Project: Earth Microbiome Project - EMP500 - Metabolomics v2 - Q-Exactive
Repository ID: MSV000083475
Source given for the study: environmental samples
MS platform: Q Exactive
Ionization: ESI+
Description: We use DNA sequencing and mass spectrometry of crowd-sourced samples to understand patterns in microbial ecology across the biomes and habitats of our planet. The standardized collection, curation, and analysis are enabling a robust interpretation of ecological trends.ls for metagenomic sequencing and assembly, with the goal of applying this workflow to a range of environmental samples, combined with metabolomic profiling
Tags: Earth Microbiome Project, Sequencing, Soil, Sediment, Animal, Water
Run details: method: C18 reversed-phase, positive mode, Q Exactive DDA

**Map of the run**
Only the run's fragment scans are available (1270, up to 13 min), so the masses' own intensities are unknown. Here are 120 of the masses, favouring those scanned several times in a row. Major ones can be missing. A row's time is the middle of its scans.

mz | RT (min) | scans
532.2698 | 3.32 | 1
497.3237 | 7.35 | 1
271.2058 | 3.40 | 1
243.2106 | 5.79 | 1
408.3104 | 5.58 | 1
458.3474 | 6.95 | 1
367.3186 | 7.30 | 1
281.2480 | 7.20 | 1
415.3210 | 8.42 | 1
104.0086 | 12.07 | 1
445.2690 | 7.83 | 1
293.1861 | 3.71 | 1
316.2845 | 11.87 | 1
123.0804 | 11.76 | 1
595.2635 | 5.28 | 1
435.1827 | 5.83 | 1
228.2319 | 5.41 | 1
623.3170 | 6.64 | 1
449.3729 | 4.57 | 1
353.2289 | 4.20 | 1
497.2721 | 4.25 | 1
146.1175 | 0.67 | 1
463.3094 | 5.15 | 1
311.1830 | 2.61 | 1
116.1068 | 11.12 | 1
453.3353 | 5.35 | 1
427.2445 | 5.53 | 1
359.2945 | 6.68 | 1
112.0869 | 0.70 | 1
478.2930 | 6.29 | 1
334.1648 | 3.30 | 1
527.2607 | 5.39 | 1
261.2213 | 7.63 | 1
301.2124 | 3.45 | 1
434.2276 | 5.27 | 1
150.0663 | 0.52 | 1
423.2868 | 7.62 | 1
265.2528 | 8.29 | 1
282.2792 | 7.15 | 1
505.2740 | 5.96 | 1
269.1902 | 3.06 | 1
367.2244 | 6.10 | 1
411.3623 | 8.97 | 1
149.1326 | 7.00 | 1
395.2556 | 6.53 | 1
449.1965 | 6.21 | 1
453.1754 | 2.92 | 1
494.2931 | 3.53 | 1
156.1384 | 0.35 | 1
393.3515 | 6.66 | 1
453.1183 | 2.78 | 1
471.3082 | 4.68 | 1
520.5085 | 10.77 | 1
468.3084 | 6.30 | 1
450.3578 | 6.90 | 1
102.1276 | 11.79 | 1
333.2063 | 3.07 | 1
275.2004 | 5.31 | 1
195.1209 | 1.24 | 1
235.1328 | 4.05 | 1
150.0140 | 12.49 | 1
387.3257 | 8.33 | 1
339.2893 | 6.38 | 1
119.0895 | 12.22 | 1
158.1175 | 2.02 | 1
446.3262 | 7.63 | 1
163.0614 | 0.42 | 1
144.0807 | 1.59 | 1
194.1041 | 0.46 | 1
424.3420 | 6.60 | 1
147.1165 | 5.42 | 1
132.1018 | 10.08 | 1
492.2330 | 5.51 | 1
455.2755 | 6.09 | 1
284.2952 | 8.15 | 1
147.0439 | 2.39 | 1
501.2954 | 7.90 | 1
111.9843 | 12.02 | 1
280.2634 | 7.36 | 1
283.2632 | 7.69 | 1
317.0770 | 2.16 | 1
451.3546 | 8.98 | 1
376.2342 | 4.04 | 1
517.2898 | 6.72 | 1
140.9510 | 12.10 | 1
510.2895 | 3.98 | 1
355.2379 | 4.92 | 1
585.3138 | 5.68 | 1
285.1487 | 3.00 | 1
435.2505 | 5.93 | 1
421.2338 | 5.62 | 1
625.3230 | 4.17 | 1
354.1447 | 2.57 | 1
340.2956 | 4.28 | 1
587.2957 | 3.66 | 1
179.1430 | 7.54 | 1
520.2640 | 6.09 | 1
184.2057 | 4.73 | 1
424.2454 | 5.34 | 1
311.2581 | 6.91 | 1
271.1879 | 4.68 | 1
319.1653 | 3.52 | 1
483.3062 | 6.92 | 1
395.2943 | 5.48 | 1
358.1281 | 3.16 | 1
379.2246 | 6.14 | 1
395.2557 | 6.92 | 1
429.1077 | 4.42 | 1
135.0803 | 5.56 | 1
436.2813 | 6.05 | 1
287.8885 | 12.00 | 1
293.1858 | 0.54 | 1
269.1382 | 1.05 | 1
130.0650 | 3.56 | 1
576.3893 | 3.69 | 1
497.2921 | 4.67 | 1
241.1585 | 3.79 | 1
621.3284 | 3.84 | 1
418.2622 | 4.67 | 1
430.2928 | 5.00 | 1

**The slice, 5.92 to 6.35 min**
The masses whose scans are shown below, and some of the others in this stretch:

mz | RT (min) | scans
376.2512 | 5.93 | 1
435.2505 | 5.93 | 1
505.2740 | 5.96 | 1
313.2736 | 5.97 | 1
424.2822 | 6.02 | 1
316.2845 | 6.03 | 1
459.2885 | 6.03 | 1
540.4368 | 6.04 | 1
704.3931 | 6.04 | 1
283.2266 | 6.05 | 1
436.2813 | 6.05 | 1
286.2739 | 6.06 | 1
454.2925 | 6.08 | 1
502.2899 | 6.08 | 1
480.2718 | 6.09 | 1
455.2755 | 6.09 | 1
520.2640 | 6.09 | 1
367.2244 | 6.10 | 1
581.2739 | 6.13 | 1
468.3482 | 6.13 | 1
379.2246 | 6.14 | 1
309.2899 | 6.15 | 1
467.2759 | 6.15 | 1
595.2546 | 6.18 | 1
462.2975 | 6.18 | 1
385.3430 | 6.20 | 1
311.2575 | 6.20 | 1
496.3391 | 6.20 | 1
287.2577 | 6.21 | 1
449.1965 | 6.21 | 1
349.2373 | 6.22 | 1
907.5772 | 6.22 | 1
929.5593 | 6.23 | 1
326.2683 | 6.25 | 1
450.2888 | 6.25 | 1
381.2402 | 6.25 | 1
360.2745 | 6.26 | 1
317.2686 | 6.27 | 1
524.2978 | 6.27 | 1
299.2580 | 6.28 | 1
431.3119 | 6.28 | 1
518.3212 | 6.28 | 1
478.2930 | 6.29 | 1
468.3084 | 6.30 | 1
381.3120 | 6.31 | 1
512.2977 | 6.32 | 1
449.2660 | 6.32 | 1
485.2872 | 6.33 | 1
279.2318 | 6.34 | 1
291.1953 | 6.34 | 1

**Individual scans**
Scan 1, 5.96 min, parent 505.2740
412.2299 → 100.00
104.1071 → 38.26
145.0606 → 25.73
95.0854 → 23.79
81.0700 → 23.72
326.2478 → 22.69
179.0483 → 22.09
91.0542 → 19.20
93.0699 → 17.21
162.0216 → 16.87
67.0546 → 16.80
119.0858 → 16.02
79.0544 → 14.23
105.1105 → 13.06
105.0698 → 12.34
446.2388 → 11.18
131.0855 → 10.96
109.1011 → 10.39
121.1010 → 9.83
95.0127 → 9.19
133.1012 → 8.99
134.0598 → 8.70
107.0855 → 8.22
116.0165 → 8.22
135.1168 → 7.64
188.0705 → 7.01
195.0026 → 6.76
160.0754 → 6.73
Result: By mass alone: 145.0606 C5H9N2O3+, 135.1168 C10H15+, 133.1012 C10H13+, 131.0855 C10H11+, 121.1010 C9H13+, 119.0858 C9H11+, 109.1011 C8H13+, 107.0855 C8H11+, 105.0698 C8H9+, 104.1071 C5H14NO+, 95.0854 C7H11+, 95.0127 C5H3O2+, 93.0699 C7H9+, 91.0542 C7H7+, 81.0700 C6H9+, 79.0544 C6H7+, 67.0546 C5H7+. Often a marker: 104.1071 (choline), 91.0542 (benzyl or tropylium); isomers are possible.

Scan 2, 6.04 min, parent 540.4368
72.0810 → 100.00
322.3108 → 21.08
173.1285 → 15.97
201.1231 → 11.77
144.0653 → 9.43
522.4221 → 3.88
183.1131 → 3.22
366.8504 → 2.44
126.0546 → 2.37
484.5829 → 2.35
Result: Ion formula probably C30H58N3O5+. (p = 0.66).
Fragment ions: m/z 322.3108 C21H40NO+ | m/z 201.1231 C9H17N2O3+ | m/z 173.1285 C8H17N2O2+ | m/z 144.0653 C6H10NO3+ | m/z 72.0810 C4H10N+

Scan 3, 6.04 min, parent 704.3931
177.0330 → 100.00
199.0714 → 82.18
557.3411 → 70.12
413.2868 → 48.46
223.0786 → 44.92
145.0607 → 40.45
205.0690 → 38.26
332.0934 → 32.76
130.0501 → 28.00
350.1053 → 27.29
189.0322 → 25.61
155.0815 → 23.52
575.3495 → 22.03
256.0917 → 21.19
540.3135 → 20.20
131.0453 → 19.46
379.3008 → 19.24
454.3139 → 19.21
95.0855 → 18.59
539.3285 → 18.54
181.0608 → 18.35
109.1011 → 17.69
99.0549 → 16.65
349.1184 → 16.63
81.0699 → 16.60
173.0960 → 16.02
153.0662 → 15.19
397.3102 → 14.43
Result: Precursor loses C5H7NO3 to 575.3495. By mass alone: 155.0815 C7H11N2O2+, 153.0662 C7H9N2O2+, 145.0607 C5H9N2O3+, 130.0501 C5H8NO3+, 109.1011 C8H13+, 99.0549 C4H7N2O+, 95.0855 C7H11+, 81.0699 C6H9+.

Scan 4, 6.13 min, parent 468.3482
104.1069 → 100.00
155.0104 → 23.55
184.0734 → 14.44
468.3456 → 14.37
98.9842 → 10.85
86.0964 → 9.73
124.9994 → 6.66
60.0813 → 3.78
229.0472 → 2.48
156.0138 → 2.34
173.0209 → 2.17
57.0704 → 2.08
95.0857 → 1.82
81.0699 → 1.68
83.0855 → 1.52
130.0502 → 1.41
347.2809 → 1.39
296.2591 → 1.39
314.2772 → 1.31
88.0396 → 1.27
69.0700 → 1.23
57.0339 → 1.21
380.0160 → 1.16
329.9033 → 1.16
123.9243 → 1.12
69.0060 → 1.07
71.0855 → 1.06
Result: Ranked ion formulas (unconfirmed): C30H46NO3+ 0.16. By mass alone: 104.1069 C5H14NO+, 86.0964 C5H12N+. Often a marker: 104.1069 (choline); isomers are possible.

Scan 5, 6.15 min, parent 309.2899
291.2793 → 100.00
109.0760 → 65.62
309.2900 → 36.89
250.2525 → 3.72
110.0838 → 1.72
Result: Composition C19H37N2O+; not identified further. (p = 1.00).
Fragment ions: m/z 309.2900 precursor | m/z 291.2793 C19H35N2+ (H2O lost) | m/z 109.0760 C6H9N2+

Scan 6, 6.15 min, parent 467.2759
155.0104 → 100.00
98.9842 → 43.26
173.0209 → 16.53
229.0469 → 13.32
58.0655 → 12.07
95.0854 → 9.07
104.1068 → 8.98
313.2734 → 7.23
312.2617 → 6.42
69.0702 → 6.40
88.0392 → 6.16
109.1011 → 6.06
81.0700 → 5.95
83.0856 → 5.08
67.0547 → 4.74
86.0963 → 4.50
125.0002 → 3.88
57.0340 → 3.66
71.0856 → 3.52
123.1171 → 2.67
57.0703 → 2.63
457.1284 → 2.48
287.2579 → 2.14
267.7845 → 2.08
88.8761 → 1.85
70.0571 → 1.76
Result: Ion C22H44O8P+, likely [M+H]+ of C22H43O8P; structure open. (p = 0.91).
Fragment ions: m/z 313.2734 C19H37O3+ | m/z 229.0469 C6H14O7P+ | m/z 173.0209 C3H10O6P+ | m/z 155.0104 C3H8O5P+ | m/z 109.1011 C8H13+ | m/z 98.9842 H4O4P+ | m/z 95.0854 C7H11+ | m/z 83.0856 C6H11+ | m/z 81.0700 C6H9+ | m/z 69.0702 C5H9+ | m/z 67.0547 C5H7+

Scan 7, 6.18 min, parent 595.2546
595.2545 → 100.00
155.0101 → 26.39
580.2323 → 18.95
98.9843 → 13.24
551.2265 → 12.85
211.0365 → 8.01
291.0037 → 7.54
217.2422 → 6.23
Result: Ion formula probably C25H48KO11S+. Another ion of the same compound would help confirm this. (p = 0.71).
Fragment ions: m/z 595.2545 precursor | m/z 211.0365 C8H12KO4+ | m/z 155.0101 C5H8KO3+ | m/z 98.9843 C2H4KO2+

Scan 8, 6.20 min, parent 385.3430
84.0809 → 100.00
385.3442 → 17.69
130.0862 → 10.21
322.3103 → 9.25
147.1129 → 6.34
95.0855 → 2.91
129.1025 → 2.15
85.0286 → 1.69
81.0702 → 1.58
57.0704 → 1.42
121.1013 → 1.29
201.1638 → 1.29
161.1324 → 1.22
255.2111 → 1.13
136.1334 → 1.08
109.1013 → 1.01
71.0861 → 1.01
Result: Ion C22H45N2O3+, likely [M+H]+ of C22H44N2O3; structure open. (p = 0.99). Likely class: Carboxylic acids and derivatives.
Fragment ions: m/z 385.3442 precursor | m/z 322.3103 C21H40NO+ (CH5NO2 lost) | m/z 147.1129 C6H15N2O2+ | m/z 130.0862 C6H12NO2+ | m/z 84.0809 C5H10N+
Candidates for C22H44N2O3 [M+H]+, with the chance of each: 2-amino-6-(hexadecanoylamino)hexanoic acid, CCCCCCCCCCCCCCCC(=O)NCCCCC(N)C(=O)O 0.18 | Lys-C16:0, CCCCCCCCCCCCCCCC(=O)NC(CCCCN)C(=O)O 0.12 | something else 0.70

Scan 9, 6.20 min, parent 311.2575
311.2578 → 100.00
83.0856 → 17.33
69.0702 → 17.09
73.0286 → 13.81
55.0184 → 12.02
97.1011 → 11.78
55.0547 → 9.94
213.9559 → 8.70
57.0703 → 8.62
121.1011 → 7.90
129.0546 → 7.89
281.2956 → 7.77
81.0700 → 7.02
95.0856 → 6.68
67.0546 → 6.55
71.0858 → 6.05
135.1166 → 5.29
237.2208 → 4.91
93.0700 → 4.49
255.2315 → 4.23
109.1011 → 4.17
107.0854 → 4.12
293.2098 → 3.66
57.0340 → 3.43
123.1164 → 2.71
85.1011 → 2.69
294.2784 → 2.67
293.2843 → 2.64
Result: Composition C19H35O3+; not identified further. (p = 0.99).
Fragment ions: m/z 311.2578 precursor | m/z 255.2315 C16H31O2+ (C3H4O lost) | m/z 237.2208 C16H29O+ (C3H6O2 lost) | m/z 135.1166 C10H15+ | m/z 129.0546 C6H9O3+ | m/z 123.1164 C9H15+ | m/z 121.1011 C9H13+ | m/z 109.1011 C8H13+ | m/z 107.0854 C8H11+ | m/z 97.1011 C7H13+ | m/z 95.0856 C7H11+ | m/z 93.0700 C7H9+ | m/z 85.1011 C6H13+ | m/z 83.0856 C6H11+ | m/z 81.0700 C6H9+ | m/z 73.0286 C3H5O2+ | m/z 71.0858 C5H11+ | m/z 69.0702 C5H9+ | m/z 67.0546 C5H7+ | m/z 57.0703 C4H9+ | m/z 57.0340 C3H5O+ | m/z 55.0547 C4H7+ | m/z 55.0184 C3H3O+

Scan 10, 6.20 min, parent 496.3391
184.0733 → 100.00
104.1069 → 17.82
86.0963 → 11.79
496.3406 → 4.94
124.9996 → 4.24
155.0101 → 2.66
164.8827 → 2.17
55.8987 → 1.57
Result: Level 3: LPC 16:0 | C24H50NO7P | [M+H]+.
Fragment ions: m/z 496.3406 precursor | m/z 184.0733 C5H15NO4P+ | m/z 124.9996 C2H6O4P+ | m/z 104.1069 C5H14NO+ | m/z 86.0963 C5H12N+

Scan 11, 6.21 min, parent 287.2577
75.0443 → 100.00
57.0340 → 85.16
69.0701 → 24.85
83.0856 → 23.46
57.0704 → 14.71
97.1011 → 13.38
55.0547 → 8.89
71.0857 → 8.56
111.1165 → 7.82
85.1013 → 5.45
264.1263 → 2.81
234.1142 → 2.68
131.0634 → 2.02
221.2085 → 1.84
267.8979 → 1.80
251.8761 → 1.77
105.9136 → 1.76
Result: Ion C17H35O3+, likely [M+H]+ of C17H34O3; structure open. (p = 0.98).
Fragment ions: m/z 111.1165 C8H15+ | m/z 97.1011 C7H13+ | m/z 85.1013 C6H13+ | m/z 83.0856 C6H11+ | m/z 75.0443 C3H7O2+ | m/z 71.0857 C5H11+ | m/z 69.0701 C5H9+ | m/z 57.0704 C4H9+ | m/z 57.0340 C3H5O+ | m/z 55.0547 C4H7+

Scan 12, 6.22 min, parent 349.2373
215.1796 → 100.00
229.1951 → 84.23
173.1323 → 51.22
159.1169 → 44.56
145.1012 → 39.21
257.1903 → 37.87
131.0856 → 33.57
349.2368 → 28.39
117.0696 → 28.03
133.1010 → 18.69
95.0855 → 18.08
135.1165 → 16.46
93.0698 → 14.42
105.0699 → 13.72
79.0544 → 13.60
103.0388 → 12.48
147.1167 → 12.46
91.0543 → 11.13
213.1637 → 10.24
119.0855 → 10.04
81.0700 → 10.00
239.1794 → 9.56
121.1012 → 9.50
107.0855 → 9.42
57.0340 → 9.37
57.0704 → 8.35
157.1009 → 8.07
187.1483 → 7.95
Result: Composition C21H33O4+; not identified further. (p = 1.00).
Fragment ions: m/z 349.2368 precursor | m/z 257.1903 C18H25O+ (C3H8O3 lost) | m/z 239.1794 C18H23+ | m/z 229.1951 C17H25+ | m/z 215.1796 C16H23+ | m/z 213.1637 C16H21+ | m/z 187.1483 C14H19+ | m/z 173.1323 C13H17+ | m/z 159.1169 C12H15+ | m/z 157.1009 C12H13+ | m/z 147.1167 C11H15+ | m/z 145.1012 C11H13+ | m/z 135.1165 C10H15+ | m/z 133.1010 C10H13+ | m/z 131.0856 C10H11+ | m/z 121.1012 C9H13+ | m/z 119.0855 C9H11+ | m/z 117.0696 C9H9+ | m/z 107.0855 C8H11+ | m/z 105.0699 C8H9+ | m/z 103.0388 C4H7O3+ | m/z 95.0855 C7H11+ | m/z 93.0698 C7H9+ | m/z 91.0543 C7H7+ | m/z 81.0700 C6H9+ | m/z 79.0544 C6H7+ | m/z 57.0704 C4H9+ | m/z 57.0340 C3H5O+

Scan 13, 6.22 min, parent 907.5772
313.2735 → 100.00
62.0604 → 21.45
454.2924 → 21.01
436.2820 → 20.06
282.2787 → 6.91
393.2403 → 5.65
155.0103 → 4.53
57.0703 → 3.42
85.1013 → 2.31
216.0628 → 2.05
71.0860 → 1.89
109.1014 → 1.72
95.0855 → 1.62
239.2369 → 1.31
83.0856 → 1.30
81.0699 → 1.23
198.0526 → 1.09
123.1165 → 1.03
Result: Composition C42H89N2O14P2+; not identified further. (p = 0.99). Likely class: Glycerophospholipids.
Fragment ions: m/z 454.2924 C21H45NO7P+ | m/z 436.2820 C21H43NO6P+ | m/z 393.2403 C19H38O6P+ | m/z 313.2735 C19H37O3+ | m/z 282.2787 C18H36NO+ | m/z 155.0103 C3H8O5P+ | m/z 62.0604 C2H8NO+

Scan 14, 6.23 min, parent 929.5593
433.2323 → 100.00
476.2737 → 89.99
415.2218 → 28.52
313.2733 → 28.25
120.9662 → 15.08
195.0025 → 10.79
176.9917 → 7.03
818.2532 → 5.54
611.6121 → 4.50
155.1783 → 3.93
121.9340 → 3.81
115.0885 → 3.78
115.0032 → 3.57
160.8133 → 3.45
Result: Composition C42H88N2NaO14P2+; not identified further. (p = 0.96). Likely class: Glycerophospholipids.
Fragment ions: m/z 476.2737 C21H44NNaO7P+ | m/z 195.0025 C3H9NaO6P+ | m/z 176.9917 C3H7NaO5P+

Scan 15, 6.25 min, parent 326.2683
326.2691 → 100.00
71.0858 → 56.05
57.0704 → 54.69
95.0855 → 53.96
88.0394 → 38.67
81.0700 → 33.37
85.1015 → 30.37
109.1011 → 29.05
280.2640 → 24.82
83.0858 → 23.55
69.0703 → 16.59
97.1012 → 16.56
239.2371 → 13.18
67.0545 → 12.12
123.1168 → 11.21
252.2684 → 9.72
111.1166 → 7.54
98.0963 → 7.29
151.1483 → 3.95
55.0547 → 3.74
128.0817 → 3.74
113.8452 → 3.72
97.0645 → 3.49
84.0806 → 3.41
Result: Composition C19H36NO3+; not identified further. (p = 0.99).
Fragment ions: m/z 326.2691 precursor | m/z 280.2640 C18H34NO+ (CH2O2 lost) | m/z 252.2684 C17H34N+ (C2H2O3 lost) | m/z 239.2371 C16H31O+ (C3H5NO2 lost) | m/z 151.1483 C11H19+ | m/z 123.1168 C9H15+ | m/z 111.1166 C8H15+ | m/z 109.1011 C8H13+ | m/z 98.0963 C6H12N+ | m/z 97.1012 C7H13+ | m/z 97.0645 C6H9O+ | m/z 95.0855 C7H11+ | m/z 88.0394 C3H6NO2+ | m/z 85.1015 C6H13+ | m/z 84.0806 C5H10N+ | m/z 83.0858 C6H11+ | m/z 81.0700 C6H9+ | m/z 71.0858 C5H11+ | m/z 69.0703 C5H9+ | m/z 67.0545 C5H7+ | m/z 57.0704 C4H9+ | m/z 55.0547 C4H7+

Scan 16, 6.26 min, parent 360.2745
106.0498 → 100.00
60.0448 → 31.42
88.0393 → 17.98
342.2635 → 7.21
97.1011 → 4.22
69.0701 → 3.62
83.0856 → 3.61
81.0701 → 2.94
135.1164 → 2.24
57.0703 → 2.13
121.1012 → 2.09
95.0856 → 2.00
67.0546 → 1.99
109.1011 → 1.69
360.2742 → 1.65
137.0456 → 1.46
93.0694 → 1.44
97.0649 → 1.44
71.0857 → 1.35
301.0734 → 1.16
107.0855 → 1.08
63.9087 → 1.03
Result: Ion C19H38NO5+, likely [M+H]+ of C19H37NO5; structure open. (p = 0.97). Likely class: Carboxylic acids and derivatives.
Fragment ions: m/z 360.2742 precursor | m/z 342.2635 C19H36NO4+ (H2O lost) | m/z 106.0498 C3H8NO3+ | m/z 97.1011 C7H13+ | m/z 88.0393 C3H6NO2+ | m/z 60.0448 C2H6NO+

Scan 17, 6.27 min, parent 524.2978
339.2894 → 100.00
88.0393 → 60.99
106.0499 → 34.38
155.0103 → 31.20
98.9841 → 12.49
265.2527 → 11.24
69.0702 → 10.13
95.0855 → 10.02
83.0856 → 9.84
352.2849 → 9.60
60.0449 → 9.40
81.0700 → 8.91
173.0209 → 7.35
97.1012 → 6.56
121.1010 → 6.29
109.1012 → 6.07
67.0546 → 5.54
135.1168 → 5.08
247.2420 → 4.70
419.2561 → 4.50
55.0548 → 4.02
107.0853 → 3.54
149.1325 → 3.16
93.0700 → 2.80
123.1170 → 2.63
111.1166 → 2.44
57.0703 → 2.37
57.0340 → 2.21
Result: [M+H]+ of C24H46NO9P. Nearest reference: LPS 18:1; the fit is partial.
Fragment ions: m/z 352.2849 C21H38NO3+ | m/z 339.2894 C21H39O3+ | m/z 265.2527 C18H33O+ | m/z 173.0209 C3H10O6P+ | m/z 155.0103 C3H8O5P+ | m/z 121.1010 C9H13+ | m/z 109.1012 C8H13+ | m/z 106.0499 C3H8NO3+ | m/z 98.9841 H4O4P+ | m/z 93.0700 C7H9+ | m/z 88.0393 C3H6NO2+ | m/z 81.0700 C6H9+

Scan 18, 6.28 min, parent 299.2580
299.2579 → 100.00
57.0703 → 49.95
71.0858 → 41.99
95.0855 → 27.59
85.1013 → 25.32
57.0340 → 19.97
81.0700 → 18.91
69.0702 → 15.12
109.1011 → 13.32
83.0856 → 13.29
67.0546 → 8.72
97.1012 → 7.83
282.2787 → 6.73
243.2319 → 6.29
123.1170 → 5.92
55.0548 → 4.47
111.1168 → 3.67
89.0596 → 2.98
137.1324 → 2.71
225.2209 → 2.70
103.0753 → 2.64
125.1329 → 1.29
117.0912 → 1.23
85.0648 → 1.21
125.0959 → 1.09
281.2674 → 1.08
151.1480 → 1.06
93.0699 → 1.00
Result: Composition C18H35O3+; not identified further. (p = 1.00). Likely class: Glycerolipids.
Fragment ions: m/z 299.2579 precursor | m/z 243.2319 C15H31O2+ (C3H4O lost) | m/z 225.2209 C15H29O+ (C3H6O2 lost) | m/z 137.1324 C10H17+ | m/z 123.1170 C9H15+ | m/z 111.1168 C8H15+ | m/z 109.1011 C8H13+ | m/z 103.0753 C5H11O2+ | m/z 97.1012 C7H13+ | m/z 95.0855 C7H11+ | m/z 85.1013 C6H13+ | m/z 83.0856 C6H11+ | m/z 81.0700 C6H9+ | m/z 71.0858 C5H11+ | m/z 69.0702 C5H9+ | m/z 67.0546 C5H7+ | m/z 57.0703 C4H9+ | m/z 57.0340 C3H5O+ | m/z 55.0548 C4H7+

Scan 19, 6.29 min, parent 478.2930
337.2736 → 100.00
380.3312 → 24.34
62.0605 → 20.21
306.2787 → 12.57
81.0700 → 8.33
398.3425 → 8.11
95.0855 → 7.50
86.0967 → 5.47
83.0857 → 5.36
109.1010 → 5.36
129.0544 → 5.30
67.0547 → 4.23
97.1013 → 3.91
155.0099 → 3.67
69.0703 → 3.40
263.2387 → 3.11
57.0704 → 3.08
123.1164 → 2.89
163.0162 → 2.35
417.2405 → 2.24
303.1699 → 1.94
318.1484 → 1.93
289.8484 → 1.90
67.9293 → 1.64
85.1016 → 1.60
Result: LPE 18:2, C23H44NO7P, [M+H]+; lysophosphatidylethanolamine by its class-specific fragments.
Fragment ions: m/z 337.2736 C21H37O3+ | m/z 306.2787 C20H36NO+ | m/z 129.0544 C6H9O3+ | m/z 109.1010 C8H13+ | m/z 95.0855 C7H11+ | m/z 83.0857 C6H11+ | m/z 81.0700 C6H9+ | m/z 67.0547 C5H7+ | m/z 62.0605 C2H8NO+

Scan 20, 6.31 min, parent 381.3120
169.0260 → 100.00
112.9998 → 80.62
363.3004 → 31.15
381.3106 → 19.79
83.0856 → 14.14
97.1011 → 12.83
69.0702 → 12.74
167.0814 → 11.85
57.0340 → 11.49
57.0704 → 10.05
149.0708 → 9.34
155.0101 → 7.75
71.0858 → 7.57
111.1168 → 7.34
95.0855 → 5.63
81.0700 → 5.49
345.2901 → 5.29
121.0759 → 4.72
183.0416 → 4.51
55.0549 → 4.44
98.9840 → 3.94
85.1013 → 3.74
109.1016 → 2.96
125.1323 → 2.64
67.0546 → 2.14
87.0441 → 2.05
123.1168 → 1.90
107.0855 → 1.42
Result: Precursor loses H2O to 363.3004. By mass alone: 167.0814 C8H11N2O2+, 111.1168 C8H15+, 97.1011 C7H13+, 95.0855 C7H11+, 83.0856 C6H11+, 81.0700 C6H9+, 71.0858 C5H11+, 69.0702 C5H9+, 57.0704 C4H9+, 57.0340 C3H5O+.

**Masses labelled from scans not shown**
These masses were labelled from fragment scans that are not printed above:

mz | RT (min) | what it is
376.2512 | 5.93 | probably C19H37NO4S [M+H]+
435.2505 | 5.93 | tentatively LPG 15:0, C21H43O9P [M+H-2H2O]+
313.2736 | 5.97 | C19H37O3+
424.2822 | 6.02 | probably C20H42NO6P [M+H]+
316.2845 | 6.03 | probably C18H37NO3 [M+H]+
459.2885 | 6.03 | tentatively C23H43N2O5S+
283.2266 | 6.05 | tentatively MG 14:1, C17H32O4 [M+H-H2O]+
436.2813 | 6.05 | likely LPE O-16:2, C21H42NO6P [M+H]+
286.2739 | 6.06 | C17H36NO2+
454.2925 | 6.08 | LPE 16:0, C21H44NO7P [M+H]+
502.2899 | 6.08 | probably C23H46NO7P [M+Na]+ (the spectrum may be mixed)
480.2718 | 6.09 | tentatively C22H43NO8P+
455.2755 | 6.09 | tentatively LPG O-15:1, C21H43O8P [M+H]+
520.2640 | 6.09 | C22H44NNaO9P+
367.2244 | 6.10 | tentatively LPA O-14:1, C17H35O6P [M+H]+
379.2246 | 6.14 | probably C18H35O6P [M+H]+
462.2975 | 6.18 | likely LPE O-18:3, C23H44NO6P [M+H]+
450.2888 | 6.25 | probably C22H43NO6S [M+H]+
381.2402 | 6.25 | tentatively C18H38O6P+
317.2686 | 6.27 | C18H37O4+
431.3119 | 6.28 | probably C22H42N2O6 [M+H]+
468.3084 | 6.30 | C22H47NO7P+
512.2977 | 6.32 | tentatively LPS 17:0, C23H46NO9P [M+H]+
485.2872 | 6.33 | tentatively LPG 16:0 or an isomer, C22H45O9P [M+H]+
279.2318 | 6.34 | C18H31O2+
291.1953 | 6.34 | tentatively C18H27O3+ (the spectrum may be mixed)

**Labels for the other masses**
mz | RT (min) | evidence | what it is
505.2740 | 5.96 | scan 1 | not assigned
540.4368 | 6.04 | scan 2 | tentatively C30H58N3O5+
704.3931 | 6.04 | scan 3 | not assigned
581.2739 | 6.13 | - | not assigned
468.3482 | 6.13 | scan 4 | not assigned
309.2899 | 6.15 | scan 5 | C19H37N2O+
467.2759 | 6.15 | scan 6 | probably C22H43O8P [M+H]+
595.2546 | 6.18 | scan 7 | tentatively C25H48KO11S+
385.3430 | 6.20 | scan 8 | probably C22H44N2O3 [M+H]+
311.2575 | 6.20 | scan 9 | C19H35O3+
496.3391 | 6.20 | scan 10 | LPC 16:0, C24H50NO7P [M+H]+
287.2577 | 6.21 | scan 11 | probably C17H34O3 [M+H]+
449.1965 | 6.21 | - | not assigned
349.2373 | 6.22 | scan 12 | C21H33O4+
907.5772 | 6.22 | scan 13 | C42H89N2O14P2+
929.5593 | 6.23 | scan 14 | C42H88N2NaO14P2+
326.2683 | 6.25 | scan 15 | C19H36NO3+
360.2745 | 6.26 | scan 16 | probably C19H37NO5 [M+H]+
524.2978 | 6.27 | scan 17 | tentatively LPS 18:1 or an isomer, C24H46NO9P [M+H]+
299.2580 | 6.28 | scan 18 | C18H35O3+
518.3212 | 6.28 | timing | probably [M+Na]+ of the molecule that gives 496.3391 (LPC 16:0)
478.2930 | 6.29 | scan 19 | LPE 18:2, C23H44NO7P [M+H]+
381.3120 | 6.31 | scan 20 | not assigned
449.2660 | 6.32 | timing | probably [M+H-2H2O]+ of the molecule that gives 485.2872 (tentatively LPG 16:0 or an isomer)

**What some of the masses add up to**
- At 6.20 min, 2 masses probably come from one molecule, LPC 16:0 (C24H50NO7P): 496.3391 [M+H]+ and 518.3212 [M+Na]+.
- At 6.33 min, 2 masses probably come from one molecule, tentatively LPG 16:0 or an isomer (C22H45O9P): 485.2872 [M+H]+ and 449.2660 [M+H-2H2O]+.